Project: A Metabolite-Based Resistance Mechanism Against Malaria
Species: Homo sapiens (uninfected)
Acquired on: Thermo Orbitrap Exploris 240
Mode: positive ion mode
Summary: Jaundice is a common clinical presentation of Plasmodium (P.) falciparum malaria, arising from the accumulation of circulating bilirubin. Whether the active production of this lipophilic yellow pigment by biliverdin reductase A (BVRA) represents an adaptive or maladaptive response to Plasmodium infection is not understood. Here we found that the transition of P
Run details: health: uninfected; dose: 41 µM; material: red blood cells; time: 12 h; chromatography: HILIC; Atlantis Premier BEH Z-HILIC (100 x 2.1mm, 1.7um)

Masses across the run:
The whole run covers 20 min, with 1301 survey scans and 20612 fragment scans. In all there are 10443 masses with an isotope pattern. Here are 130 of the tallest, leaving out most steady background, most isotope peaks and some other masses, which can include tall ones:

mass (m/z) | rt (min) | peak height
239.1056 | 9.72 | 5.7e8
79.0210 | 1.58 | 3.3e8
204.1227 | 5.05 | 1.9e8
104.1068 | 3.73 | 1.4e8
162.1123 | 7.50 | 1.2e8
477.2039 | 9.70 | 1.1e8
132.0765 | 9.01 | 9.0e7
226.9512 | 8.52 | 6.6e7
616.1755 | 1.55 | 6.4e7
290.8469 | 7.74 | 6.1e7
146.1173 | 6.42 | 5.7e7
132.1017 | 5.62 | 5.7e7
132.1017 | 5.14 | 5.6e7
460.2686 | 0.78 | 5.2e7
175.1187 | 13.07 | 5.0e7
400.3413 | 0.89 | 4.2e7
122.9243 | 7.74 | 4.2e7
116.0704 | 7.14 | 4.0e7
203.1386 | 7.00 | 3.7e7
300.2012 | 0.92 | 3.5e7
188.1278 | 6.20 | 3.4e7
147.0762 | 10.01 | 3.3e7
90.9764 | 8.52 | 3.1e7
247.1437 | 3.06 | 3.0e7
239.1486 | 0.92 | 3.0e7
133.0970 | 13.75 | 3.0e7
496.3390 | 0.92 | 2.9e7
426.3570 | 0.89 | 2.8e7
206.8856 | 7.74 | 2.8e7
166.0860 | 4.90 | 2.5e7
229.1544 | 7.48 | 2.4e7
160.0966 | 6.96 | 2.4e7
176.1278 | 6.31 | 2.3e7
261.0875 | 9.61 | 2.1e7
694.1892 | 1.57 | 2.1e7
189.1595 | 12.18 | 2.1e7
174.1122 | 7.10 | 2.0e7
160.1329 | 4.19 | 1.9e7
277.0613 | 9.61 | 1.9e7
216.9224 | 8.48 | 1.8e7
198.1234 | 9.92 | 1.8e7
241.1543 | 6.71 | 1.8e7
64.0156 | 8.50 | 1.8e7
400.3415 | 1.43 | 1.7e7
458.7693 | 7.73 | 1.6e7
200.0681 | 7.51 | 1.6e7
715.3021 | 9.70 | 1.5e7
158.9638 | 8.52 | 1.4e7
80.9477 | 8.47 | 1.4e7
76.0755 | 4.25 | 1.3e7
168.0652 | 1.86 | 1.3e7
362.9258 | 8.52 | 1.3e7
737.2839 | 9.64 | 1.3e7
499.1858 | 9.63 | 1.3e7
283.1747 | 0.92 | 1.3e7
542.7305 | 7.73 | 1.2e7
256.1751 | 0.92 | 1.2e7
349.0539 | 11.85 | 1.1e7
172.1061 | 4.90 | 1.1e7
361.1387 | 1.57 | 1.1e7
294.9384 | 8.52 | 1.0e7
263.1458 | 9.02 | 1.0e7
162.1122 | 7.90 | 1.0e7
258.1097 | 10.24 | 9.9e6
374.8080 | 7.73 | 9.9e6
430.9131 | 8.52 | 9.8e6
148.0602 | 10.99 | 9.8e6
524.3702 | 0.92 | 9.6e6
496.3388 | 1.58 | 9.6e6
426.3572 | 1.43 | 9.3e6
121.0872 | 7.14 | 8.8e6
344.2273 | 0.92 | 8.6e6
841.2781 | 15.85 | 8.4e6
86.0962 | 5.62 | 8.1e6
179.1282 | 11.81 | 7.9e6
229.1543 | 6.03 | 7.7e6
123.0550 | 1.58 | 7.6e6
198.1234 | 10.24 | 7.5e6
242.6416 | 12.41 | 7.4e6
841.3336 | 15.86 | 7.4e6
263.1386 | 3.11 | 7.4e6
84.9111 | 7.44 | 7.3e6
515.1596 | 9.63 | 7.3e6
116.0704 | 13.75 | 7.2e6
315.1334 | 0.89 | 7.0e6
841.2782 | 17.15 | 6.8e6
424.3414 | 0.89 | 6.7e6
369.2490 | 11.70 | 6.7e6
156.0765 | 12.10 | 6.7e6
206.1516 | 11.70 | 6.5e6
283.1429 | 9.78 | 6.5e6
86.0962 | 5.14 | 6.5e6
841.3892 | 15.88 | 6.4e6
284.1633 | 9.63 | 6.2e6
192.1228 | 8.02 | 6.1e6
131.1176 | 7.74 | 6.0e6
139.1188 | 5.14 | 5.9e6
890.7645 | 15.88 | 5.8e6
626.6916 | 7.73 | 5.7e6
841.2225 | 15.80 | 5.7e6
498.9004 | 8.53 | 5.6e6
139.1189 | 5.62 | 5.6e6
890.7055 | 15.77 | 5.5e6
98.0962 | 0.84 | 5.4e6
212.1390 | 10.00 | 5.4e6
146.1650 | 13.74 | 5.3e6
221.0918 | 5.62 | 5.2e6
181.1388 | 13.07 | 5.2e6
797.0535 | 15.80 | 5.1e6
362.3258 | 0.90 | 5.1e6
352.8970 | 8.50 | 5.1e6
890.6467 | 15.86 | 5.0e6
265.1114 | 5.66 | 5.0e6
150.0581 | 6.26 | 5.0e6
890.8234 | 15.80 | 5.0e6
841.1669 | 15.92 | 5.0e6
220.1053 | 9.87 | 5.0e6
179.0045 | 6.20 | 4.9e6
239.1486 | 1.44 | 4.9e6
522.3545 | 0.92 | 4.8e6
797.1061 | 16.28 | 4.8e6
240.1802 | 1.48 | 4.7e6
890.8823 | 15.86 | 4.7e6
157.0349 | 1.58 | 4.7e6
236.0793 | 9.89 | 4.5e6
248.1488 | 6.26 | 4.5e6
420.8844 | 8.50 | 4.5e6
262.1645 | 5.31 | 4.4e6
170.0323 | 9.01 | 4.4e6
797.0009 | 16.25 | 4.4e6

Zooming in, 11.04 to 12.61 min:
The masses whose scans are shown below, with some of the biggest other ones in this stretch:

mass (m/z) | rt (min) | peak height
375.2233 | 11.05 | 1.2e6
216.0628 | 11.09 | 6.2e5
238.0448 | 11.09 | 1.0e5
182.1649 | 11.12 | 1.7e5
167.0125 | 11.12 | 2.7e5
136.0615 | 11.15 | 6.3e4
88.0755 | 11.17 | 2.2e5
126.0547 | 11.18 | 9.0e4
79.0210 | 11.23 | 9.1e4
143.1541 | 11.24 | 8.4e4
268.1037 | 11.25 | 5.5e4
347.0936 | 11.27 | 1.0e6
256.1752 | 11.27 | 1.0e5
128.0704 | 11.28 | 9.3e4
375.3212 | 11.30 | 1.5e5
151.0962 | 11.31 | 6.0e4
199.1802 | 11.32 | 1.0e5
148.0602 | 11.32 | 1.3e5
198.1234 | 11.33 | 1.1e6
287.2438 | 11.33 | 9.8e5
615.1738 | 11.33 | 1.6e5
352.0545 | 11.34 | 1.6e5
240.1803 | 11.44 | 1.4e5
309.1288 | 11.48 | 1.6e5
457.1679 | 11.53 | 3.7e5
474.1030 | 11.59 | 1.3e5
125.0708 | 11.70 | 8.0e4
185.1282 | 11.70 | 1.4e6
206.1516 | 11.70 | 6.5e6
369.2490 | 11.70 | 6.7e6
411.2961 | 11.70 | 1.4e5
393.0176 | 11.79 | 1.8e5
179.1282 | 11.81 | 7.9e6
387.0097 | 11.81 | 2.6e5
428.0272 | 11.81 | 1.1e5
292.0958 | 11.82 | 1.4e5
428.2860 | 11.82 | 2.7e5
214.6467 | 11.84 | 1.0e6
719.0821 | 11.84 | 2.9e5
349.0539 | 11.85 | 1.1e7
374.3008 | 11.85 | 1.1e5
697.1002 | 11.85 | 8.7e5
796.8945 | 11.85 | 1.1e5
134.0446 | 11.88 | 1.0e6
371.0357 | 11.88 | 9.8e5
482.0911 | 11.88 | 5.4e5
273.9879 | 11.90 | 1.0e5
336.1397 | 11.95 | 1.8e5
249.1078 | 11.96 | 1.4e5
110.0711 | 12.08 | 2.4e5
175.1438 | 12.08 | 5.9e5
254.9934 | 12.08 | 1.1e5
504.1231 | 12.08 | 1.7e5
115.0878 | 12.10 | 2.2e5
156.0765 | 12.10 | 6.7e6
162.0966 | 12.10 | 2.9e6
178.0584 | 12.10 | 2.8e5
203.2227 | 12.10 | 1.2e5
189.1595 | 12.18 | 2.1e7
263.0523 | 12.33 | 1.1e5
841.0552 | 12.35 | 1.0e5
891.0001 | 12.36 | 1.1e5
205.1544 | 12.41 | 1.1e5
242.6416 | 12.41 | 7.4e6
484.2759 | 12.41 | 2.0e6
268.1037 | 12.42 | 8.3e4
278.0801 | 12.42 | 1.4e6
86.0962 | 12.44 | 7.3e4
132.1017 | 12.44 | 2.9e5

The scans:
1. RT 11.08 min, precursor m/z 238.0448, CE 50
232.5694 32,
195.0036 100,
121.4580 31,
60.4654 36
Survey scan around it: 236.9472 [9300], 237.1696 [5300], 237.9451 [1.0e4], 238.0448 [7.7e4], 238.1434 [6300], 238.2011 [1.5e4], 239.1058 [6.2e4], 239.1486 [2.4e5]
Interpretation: Tentatively glycerol-3-phosphoethanolamine, NCCOP(=O)(O)OCC(O)CO (C5H14NO6P, [M+Na]+). This scan alone may not settle the call. Estimated probability 0.55.
Annotated peaks:
  195.0036 C3H9NaO6P+ (C2H5N lost)
Candidates for C5H14NO6P [M+Na]+, with the chance of each:
  glycerol-3-phosphoethanolamine, NCCOP(=O)(O)OCC(O)CO, p=55%
  not listed, p=45%

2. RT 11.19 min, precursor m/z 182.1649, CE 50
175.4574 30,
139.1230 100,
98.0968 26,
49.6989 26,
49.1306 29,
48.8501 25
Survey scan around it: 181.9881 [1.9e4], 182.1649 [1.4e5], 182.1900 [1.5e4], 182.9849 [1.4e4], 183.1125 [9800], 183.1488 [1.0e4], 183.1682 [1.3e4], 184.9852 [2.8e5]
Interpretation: Composition C10H20N3+; not identified further. Estimated probability 0.99.
Annotated peaks:
  98.0968 C6H12N+ (C4H8N2 lost)
  139.1230 C8H15N2+ (C2H5N lost)

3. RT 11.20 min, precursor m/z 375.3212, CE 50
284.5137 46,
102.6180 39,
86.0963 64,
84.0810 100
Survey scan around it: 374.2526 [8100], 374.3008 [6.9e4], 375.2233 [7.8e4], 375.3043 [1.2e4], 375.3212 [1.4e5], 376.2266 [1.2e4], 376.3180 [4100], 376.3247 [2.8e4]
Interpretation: Ion formula probably C20H43N2O4+. Estimated probability 0.77.
Annotated peaks:
  84.0810 C5H10N+
  86.0963 C5H12N+

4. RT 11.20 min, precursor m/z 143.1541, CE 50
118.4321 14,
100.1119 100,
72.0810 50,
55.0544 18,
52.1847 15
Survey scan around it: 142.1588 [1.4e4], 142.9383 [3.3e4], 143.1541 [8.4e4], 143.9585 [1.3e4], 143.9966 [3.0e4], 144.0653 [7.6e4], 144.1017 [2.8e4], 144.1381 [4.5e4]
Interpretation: Composition C8H19N2+; not identified further. Estimated probability 1.00.
Annotated peaks:
  55.0544 C4H7+ (C4H12N2 lost)
  72.0810 C4H10N+ (C4H9N lost)
  100.1119 C6H14N+ (C2H5N lost)

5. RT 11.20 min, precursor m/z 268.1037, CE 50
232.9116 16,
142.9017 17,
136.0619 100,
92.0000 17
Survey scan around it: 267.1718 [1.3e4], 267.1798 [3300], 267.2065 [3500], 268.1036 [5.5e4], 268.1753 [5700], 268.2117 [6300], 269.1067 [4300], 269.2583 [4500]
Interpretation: Ion formula probably C10H14N5O4+. Estimated probability 0.52.
Annotated peaks:
  92.0000 C4N2O+•
  136.0619 C5H6N5+
Candidates for C10H13N5O4 [M+H]+, with the chance of each:
  2-(hydroxymethyl)-5-(2-imino-1H-purin-9-yl)oxolane-3,4-diol, N=c1nc2c(c[nH]1)ncn2C1OC(CO)C(O)C1O, p=15%
  not listed, p=85%

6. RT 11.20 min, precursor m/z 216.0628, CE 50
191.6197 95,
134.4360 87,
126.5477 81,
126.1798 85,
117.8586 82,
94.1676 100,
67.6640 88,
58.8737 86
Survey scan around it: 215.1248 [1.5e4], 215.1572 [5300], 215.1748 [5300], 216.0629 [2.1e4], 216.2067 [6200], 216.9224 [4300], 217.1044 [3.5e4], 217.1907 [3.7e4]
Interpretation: Comes out with scan 1, and together they fit one molecule, C5H14NO6P, as [M+Na]+ there and [M+H]+ here. So this ion is probably C5H15NO6P+.

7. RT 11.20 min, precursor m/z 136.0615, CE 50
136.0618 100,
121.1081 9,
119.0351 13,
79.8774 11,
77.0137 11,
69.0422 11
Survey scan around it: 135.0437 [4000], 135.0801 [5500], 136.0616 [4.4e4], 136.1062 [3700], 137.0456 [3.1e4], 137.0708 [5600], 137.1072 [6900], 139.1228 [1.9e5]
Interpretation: Composition C5H6N5+; not identified further. Possibly formed in the source.

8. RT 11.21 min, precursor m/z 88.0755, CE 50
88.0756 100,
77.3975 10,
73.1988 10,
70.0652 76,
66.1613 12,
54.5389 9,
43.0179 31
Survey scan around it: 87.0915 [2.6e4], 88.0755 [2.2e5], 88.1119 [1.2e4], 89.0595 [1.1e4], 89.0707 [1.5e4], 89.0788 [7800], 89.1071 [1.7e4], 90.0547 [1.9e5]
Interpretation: Likely formula C4H9NO ([M+H]+, ion C4H10NO+). Estimated probability 0.88.
Annotated peaks:
  43.0179 C2H3O+ (C2H7N lost)
  70.0652 C4H8N+ (H2O lost)
  88.0756 C4H10NO+ (precursor)
Candidates for C4H9NO [M+H]+, with the chance of each:
  Dimethylacetamide, CC(=O)N(C)C, p=24%
  3-aminobutan-2-one, CC(=O)C(C)N, p=7%
  pyrrolidin-3-ol, OC1CCNC1, p=4%
  2-(1-Aziridinyl)ethanol, OCCN1CC1, p=3%
  not listed, p=62%

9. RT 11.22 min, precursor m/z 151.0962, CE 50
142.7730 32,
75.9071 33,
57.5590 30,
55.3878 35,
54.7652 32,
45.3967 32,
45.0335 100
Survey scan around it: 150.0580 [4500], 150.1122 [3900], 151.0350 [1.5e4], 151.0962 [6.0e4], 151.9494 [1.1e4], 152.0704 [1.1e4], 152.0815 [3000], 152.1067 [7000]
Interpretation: Composition C6H15O4+; not identified further. This scan alone may not settle the call. Some main peaks are unassigned, so the spectrum may be mixed.

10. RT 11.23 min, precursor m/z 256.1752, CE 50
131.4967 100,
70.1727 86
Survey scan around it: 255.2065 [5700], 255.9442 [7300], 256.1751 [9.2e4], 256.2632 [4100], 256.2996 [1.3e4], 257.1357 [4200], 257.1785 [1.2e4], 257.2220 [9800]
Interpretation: Composition C10H26NO6+; not identified further. This ion alone may not settle the call. Some main peaks are unassigned, so the spectrum may be mixed.

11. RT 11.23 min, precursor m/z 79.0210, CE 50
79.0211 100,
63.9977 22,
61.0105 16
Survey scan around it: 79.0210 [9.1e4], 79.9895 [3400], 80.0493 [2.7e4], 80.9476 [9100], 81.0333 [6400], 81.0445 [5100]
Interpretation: [M+H]+ of C2H6OS, probably Dimethyl sulfoxide, C[S+](C)[O-]. Estimated probability 0.90.
Annotated peaks:
  61.0105 C2H5S+ (H2O lost)
  79.0211 C2H7OS+ (precursor)
Candidates for C2H6OS [M+H]+, with the chance of each:
  Dimethyl sulfoxide, C[S+](C)[O-], p=90%
  not listed, p=10%

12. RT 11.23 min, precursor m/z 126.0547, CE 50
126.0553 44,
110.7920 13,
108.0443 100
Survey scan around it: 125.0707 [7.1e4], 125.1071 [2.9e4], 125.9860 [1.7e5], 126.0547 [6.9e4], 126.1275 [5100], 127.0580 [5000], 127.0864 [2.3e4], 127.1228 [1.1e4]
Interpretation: Likely formula C6H7NO2 ([M+H]+, ion C6H8NO2+). This scan alone may not settle the call. Estimated probability 0.91. The spectrum may be mixed.
Annotated peaks:
  108.0443 C6H6NO+ (H2O lost)
  126.0553 C6H8NO2+ (precursor)

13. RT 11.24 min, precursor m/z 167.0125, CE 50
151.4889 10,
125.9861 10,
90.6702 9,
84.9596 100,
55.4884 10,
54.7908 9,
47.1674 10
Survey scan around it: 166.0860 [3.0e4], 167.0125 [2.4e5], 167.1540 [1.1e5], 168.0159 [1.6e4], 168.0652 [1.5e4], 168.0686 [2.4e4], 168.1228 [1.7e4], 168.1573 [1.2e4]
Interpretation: Probably not a sample metabolite as such: calcium adduct ion, CaC5H7N2O2+. This scan alone may not settle the call. Estimated probability 0.87.

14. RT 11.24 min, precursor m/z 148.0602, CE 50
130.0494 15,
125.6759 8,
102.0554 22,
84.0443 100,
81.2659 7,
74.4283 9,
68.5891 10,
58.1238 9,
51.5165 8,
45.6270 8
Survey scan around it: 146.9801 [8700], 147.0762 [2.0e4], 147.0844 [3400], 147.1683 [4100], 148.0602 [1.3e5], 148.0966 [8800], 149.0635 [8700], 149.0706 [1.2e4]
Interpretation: C5H9NO4, seen as [M+H]+; assigned to glutamic acid, NC(CCC(=O)O)C(=O)O. Estimated probability 0.94. Likely class: Carboxylic acids and derivatives.
Annotated peaks:
  84.0443 C4H6NO+ (CH2O2 + H2O lost)
  102.0554 C4H8NO2+ (CH2O2 lost)
  130.0494 C5H8NO3+ (H2O lost)
Candidates for C5H9NO4 [M+H]+, with the chance of each:
  glutamic acid, NC(CCC(=O)O)C(=O)O, p=94%
  not listed, p=6%

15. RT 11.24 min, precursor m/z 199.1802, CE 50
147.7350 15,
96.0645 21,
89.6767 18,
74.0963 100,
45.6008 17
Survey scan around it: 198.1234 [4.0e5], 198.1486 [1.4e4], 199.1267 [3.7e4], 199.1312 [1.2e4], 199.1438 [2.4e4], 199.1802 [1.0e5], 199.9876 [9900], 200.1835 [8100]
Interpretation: Likely formula C11H22N2O ([M+H]+, ion C11H23N2O+). This scan alone may not settle the call. Estimated probability 0.72.
Annotated peaks:
  74.0963 C4H12N+

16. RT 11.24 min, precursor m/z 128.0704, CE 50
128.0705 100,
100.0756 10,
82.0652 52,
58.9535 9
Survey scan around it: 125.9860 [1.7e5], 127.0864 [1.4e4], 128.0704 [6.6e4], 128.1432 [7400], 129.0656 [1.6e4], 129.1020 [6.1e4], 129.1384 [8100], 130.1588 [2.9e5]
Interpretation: Likely formula C6H9NO2 ([M+H]+, ion C6H10NO2+). Estimated probability 0.72. Likely class: Carboxylic acids and derivatives.
Annotated peaks:
  82.0652 C5H8N+ (CH2O2 lost)
  100.0756 C5H10NO+ (CO lost)
  128.0705 C6H10NO2+ (precursor)

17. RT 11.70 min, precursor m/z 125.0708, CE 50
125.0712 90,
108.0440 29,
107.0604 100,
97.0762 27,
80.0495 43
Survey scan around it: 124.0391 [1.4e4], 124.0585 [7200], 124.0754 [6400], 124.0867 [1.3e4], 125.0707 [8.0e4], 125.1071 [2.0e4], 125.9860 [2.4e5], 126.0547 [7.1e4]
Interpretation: Likely formula C6H8N2O ([M+H]+, ion C6H9N2O+). Estimated probability 0.99.
Annotated peaks:
  80.0495 C5H6N+ (CH3NO lost)
  97.0762 C5H9N2+ (CO lost)
  107.0604 C6H7N2+ (H2O lost)
  108.0440 C6H6NO+ (NH3 lost)
  125.0712 C6H9N2O+ (precursor)
Candidates for C6H8N2O [M+H]+, with the chance of each:
  2,4-diaminophenol, Nc1ccc(O)c(N)c1, p=34%
  5-amino-6-iminocyclohexa-2,4-dien-1-ol, N=C1C(N)=CC=CC1O, p=9%
  2,6-diaminophenol, Nc1cccc(N)c1O, p=5%
  7-amino-2H-azepin-6-ol, NC1=NCC=CC=C1O, p=4%
  2,5-diaminophenol, Nc1ccc(N)c(O)c1, p=4%
  not listed, p=44%

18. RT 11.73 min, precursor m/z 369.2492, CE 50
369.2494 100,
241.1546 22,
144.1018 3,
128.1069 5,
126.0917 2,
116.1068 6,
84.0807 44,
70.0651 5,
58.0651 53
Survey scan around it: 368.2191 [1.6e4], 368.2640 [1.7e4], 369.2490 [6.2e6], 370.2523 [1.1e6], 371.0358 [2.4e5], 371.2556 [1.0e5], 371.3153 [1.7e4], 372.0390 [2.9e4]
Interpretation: Ion formula probably C18H33N4O4+. Estimated probability 0.77.
Annotated peaks:
  58.0651 C3H8N+
  70.0651 C4H8N+
  84.0807 C5H10N+
  116.1068 C6H14NO+
  126.0917 C7H12NO+
  128.1069 C7H14NO+
  144.1018 C7H14NO2+
  241.1546 C12H21N2O3+
  369.2494 C18H33N4O4+ (precursor)

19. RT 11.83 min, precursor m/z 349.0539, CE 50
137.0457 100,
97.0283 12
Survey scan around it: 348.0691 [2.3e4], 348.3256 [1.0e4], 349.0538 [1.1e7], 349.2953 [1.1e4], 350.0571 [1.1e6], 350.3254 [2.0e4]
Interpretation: [M+H]+ of C10H13N4O8P, probably Inosine-5'-monophosphate, O=c1nc[nH]c2c1ncn2C1OC(COP(=O)(O)O)C(O)C1O. Estimated probability 0.88.
Annotated peaks:
  97.0283 C5H5O2+
  137.0457 C5H5N4O+ (*n1cnc2c(=O)nc[nH]c21)
Candidates for C10H13N4O8P [M+H]+, with the chance of each:
  Inosine-5'-monophosphate, O=c1nc[nH]c2c1ncn2C1OC(COP(=O)(O)O)C(O)C1O, p=88%
  not listed, p=12%

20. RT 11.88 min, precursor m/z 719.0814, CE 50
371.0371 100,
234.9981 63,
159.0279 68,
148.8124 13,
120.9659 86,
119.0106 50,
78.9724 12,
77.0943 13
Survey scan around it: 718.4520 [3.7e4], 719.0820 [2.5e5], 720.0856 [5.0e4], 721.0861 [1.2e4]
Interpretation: Comes out with scan 19, and the two masses fit one molecule, C10H13N4O8P, as [M+H]+ there and [2M+Na]+ here. That would make the ion C20H26N8NaO16P2+.

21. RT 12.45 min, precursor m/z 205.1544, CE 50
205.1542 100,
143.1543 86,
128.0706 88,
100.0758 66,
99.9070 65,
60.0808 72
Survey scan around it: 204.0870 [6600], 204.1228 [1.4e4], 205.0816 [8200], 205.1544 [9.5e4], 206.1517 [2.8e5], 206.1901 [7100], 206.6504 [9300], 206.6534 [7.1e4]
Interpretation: Composition C9H21N2O3+; not identified further. Estimated probability 0.95.
Annotated peaks:
  60.0808 C3H10N+
  100.0758 C5H10NO+
  128.0706 C6H10NO2+
  143.1543 C8H19N2+ (CH2O3 lost)
  205.1542 C9H21N2O3+ (precursor)
Candidates, with the chance of each:
  3-Hydroxy-N6,N6,N6-trimethyl-lysine, C[N+](C)(C)CCCC(O)C(N)C(=O)[O-] as [M+H]+, p=15%
  3-Hydroxy-N6,N6,N6-trimethyl-lysine, C[N+](C)(C)CCCC(O)C(N)C(=O)O as [M]+, p=6%
  not listed, p=79%

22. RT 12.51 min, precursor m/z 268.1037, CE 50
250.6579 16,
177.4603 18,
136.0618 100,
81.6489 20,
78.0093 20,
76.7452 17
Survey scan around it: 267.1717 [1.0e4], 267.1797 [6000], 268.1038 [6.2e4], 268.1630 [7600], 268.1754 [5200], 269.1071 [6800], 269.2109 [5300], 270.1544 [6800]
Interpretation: Composition C10H14N5O4+; not identified further. This scan alone may not settle the call. Estimated probability 0.97.
Annotated peaks:
  78.0093 C3N3+
  136.0618 C5H6N5+
Candidates for C10H13N5O4 [M+H]+, with the chance of each:
  2-(hydroxymethyl)-5-(2-imino-1H-purin-9-yl)oxolane-3,4-diol, N=c1nc2c(c[nH]1)ncn2C1OC(CO)C(O)C1O, p=14%
  Adenosine, Nc1ncnc2c1ncn2C1OC(CO)C(O)C1O, p=4%
  2-(6-aminopurin-9-yl)oxane-3,4,5-triol, Nc1ncnc2c1ncn2C1OCC(O)C(O)C1O, p=4%
  not listed, p=78%

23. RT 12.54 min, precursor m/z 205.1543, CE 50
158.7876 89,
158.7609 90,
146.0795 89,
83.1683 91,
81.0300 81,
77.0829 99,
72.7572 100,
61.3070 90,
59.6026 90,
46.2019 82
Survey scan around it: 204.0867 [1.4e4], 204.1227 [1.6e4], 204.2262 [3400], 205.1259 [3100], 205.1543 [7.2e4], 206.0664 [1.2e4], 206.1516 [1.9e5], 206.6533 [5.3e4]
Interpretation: Composition C9H21N2O3+; not identified further. This scan alone may not settle the call. Some main peaks are unassigned, so the spectrum may be mixed.

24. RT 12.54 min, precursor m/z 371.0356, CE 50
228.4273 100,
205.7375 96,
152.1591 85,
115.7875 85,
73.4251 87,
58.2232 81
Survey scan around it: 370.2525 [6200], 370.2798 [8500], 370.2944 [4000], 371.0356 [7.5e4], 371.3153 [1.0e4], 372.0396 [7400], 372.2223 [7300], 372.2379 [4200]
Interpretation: This mass peaks at the same time as that of scan 19, and together they fit one molecule, C10H13N4O8P, as [M+H]+ there and [M+Na]+ here. The ion is then C10H13N4NaO8P+.

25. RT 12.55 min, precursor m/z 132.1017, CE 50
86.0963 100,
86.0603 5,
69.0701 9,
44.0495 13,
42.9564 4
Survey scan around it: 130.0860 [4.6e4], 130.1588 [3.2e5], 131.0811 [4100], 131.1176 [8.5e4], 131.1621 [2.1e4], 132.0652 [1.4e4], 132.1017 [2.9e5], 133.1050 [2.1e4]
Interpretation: [M+H]+ of C6H13NO2; probably Leucine, CC(C)CC(N)C(=O)O or a near isomer. Estimated probability 0.82. Likely class: Carboxylic acids and derivatives.
Annotated peaks:
  44.0495 C2H6N+ (C4H8O2 lost)
  69.0701 C5H9+ (CH5NO2 lost)
  86.0603 C4H8NO+ (C2H6O lost)
  86.0963 C5H12N+ (CH2O2 lost)

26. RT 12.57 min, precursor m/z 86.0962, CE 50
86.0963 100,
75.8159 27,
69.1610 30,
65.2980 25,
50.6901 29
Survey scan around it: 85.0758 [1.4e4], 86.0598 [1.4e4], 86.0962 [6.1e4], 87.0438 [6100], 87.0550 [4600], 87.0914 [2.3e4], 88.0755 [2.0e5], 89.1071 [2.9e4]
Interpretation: Composition C5H12N+; not identified further. This scan alone may not settle the call. Some main peaks are unassigned, so the spectrum may be mixed.

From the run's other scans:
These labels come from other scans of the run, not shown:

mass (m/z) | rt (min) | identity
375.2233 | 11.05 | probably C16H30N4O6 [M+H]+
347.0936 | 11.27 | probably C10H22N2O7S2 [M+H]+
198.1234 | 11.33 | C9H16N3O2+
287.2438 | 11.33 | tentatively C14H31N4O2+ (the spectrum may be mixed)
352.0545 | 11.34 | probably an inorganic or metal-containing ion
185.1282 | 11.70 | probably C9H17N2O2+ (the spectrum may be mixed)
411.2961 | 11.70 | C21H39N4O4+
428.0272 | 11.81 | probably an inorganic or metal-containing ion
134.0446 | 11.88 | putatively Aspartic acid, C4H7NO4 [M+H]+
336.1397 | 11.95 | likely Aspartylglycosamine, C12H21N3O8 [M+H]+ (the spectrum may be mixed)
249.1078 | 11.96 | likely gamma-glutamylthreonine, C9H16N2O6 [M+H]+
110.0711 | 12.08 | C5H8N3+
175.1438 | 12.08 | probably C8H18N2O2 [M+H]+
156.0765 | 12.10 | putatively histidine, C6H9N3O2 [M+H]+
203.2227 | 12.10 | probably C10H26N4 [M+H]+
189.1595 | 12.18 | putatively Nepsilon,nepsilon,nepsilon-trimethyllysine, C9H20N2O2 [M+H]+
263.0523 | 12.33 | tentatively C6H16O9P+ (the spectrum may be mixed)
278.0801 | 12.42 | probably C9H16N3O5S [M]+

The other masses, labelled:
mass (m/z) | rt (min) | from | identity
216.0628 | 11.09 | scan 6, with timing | probably [M+H]+ of the molecule that gives 238.0448 (tentatively glycerol-3-phosphoethanolamine)
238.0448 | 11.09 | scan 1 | tentatively glycerol-3-phosphoethanolamine, C5H14NO6P [M+Na]+
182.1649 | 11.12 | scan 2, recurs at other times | C10H20N3+ (perhaps background, or a peak's tail)
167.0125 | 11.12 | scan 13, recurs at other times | probably a calcium adduct ion (perhaps background, or a peak's tail)
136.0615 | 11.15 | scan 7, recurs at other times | probably C5H6N5+ (perhaps background, or a peak's tail)
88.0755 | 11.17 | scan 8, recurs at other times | probably C4H9NO [M+H]+ (perhaps background, or a peak's tail)
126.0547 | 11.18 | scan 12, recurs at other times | probably C6H7NO2 [M+H]+ (the spectrum may be mixed) (perhaps background, or a peak's tail)
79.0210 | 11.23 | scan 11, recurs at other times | likely Dimethyl sulfoxide, C2H6OS [M+H]+, usually a lab contaminant (perhaps background, or a peak's tail)
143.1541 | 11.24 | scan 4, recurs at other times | C8H19N2+ (perhaps background, or a peak's tail)
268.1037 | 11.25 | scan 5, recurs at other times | tentatively C10H14N5O4+ (perhaps background, or a peak's tail)
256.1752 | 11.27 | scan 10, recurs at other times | probably C10H26NO6+ (the spectrum may be mixed) (perhaps background, or a peak's tail)
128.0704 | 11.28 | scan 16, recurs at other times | probably C6H9NO2 [M+H]+ (perhaps background, or a peak's tail)
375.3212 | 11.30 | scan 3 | tentatively C20H43N2O4+
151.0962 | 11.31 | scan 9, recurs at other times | probably C6H15O4+ (the spectrum may be mixed) (perhaps background, or a peak's tail)
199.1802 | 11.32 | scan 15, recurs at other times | probably C11H22N2O [M+H]+ (perhaps background, or a peak's tail)
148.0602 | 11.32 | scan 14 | glutamic acid, C5H9NO4 [M+H]+
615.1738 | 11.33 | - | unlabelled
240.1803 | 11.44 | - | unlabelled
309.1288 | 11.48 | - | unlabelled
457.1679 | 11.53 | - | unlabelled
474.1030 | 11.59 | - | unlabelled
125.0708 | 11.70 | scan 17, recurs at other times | probably C6H8N2O [M+H]+ (perhaps background, or a peak's tail)
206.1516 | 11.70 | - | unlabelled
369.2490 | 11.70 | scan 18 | tentatively C18H33N4O4+
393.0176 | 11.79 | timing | probably [M+2Na-H]+ of the molecule that gives 349.0539 (likely Inosine-5'-monophosphate)
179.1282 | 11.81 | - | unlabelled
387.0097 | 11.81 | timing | probably [M+K]+ of the molecule that gives 349.0539 (likely Inosine-5'-monophosphate)
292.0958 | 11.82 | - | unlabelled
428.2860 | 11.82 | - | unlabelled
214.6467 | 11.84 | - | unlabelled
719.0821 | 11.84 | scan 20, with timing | probably [2M+Na]+ of the molecule that gives 349.0539 (likely Inosine-5'-monophosphate)
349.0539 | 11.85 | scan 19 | likely Inosine-5'-monophosphate, C10H13N4O8P [M+H]+
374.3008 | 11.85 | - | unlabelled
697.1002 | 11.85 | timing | probably [2M+H]+ of the molecule that gives 349.0539 (likely Inosine-5'-monophosphate)
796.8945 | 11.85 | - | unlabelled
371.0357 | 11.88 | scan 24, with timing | probably [M+Na]+ of the molecule that gives 349.0539 (likely Inosine-5'-monophosphate)
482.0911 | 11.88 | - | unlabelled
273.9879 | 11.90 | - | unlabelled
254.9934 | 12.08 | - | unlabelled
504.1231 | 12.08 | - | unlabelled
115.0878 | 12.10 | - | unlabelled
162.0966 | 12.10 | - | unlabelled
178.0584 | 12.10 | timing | probably [M+Na]+ of the molecule that gives 156.0765 (putatively histidine)
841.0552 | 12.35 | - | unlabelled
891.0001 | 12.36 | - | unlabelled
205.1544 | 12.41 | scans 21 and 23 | C9H21N2O3+
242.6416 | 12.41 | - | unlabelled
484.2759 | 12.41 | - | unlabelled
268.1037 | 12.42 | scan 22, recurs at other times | probably C10H14N5O4+ (perhaps background, or a peak's tail)
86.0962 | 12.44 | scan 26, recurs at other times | probably C5H12N+ (the spectrum may be mixed) (perhaps background, or a peak's tail)
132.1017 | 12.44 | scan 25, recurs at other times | likely Leucine or an isomer, C6H13NO2 [M+H]+ (perhaps background, or a peak's tail)

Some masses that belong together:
- At 11.09 min, 2 masses probably come from one molecule, tentatively glycerol-3-phosphoethanolamine (C5H14NO6P): 238.0448 [M+Na]+ and 216.0628 [M+H]+.
- At 11.85 min, 6 masses probably come from one molecule, likely Inosine-5'-monophosphate (C10H13N4O8P): 349.0539 [M+H]+, 371.0357 [M+Na]+, 387.0097 [M+K]+, 393.0176 [M+2Na-H]+, 697.1002 [2M+H]+ and 719.0821 [2M+Na]+.
- At 12.10 min, 2 masses probably come from one molecule, putatively histidine (C6H9N3O2): 156.0765 [M+H]+ and 178.0584 [M+Na]+.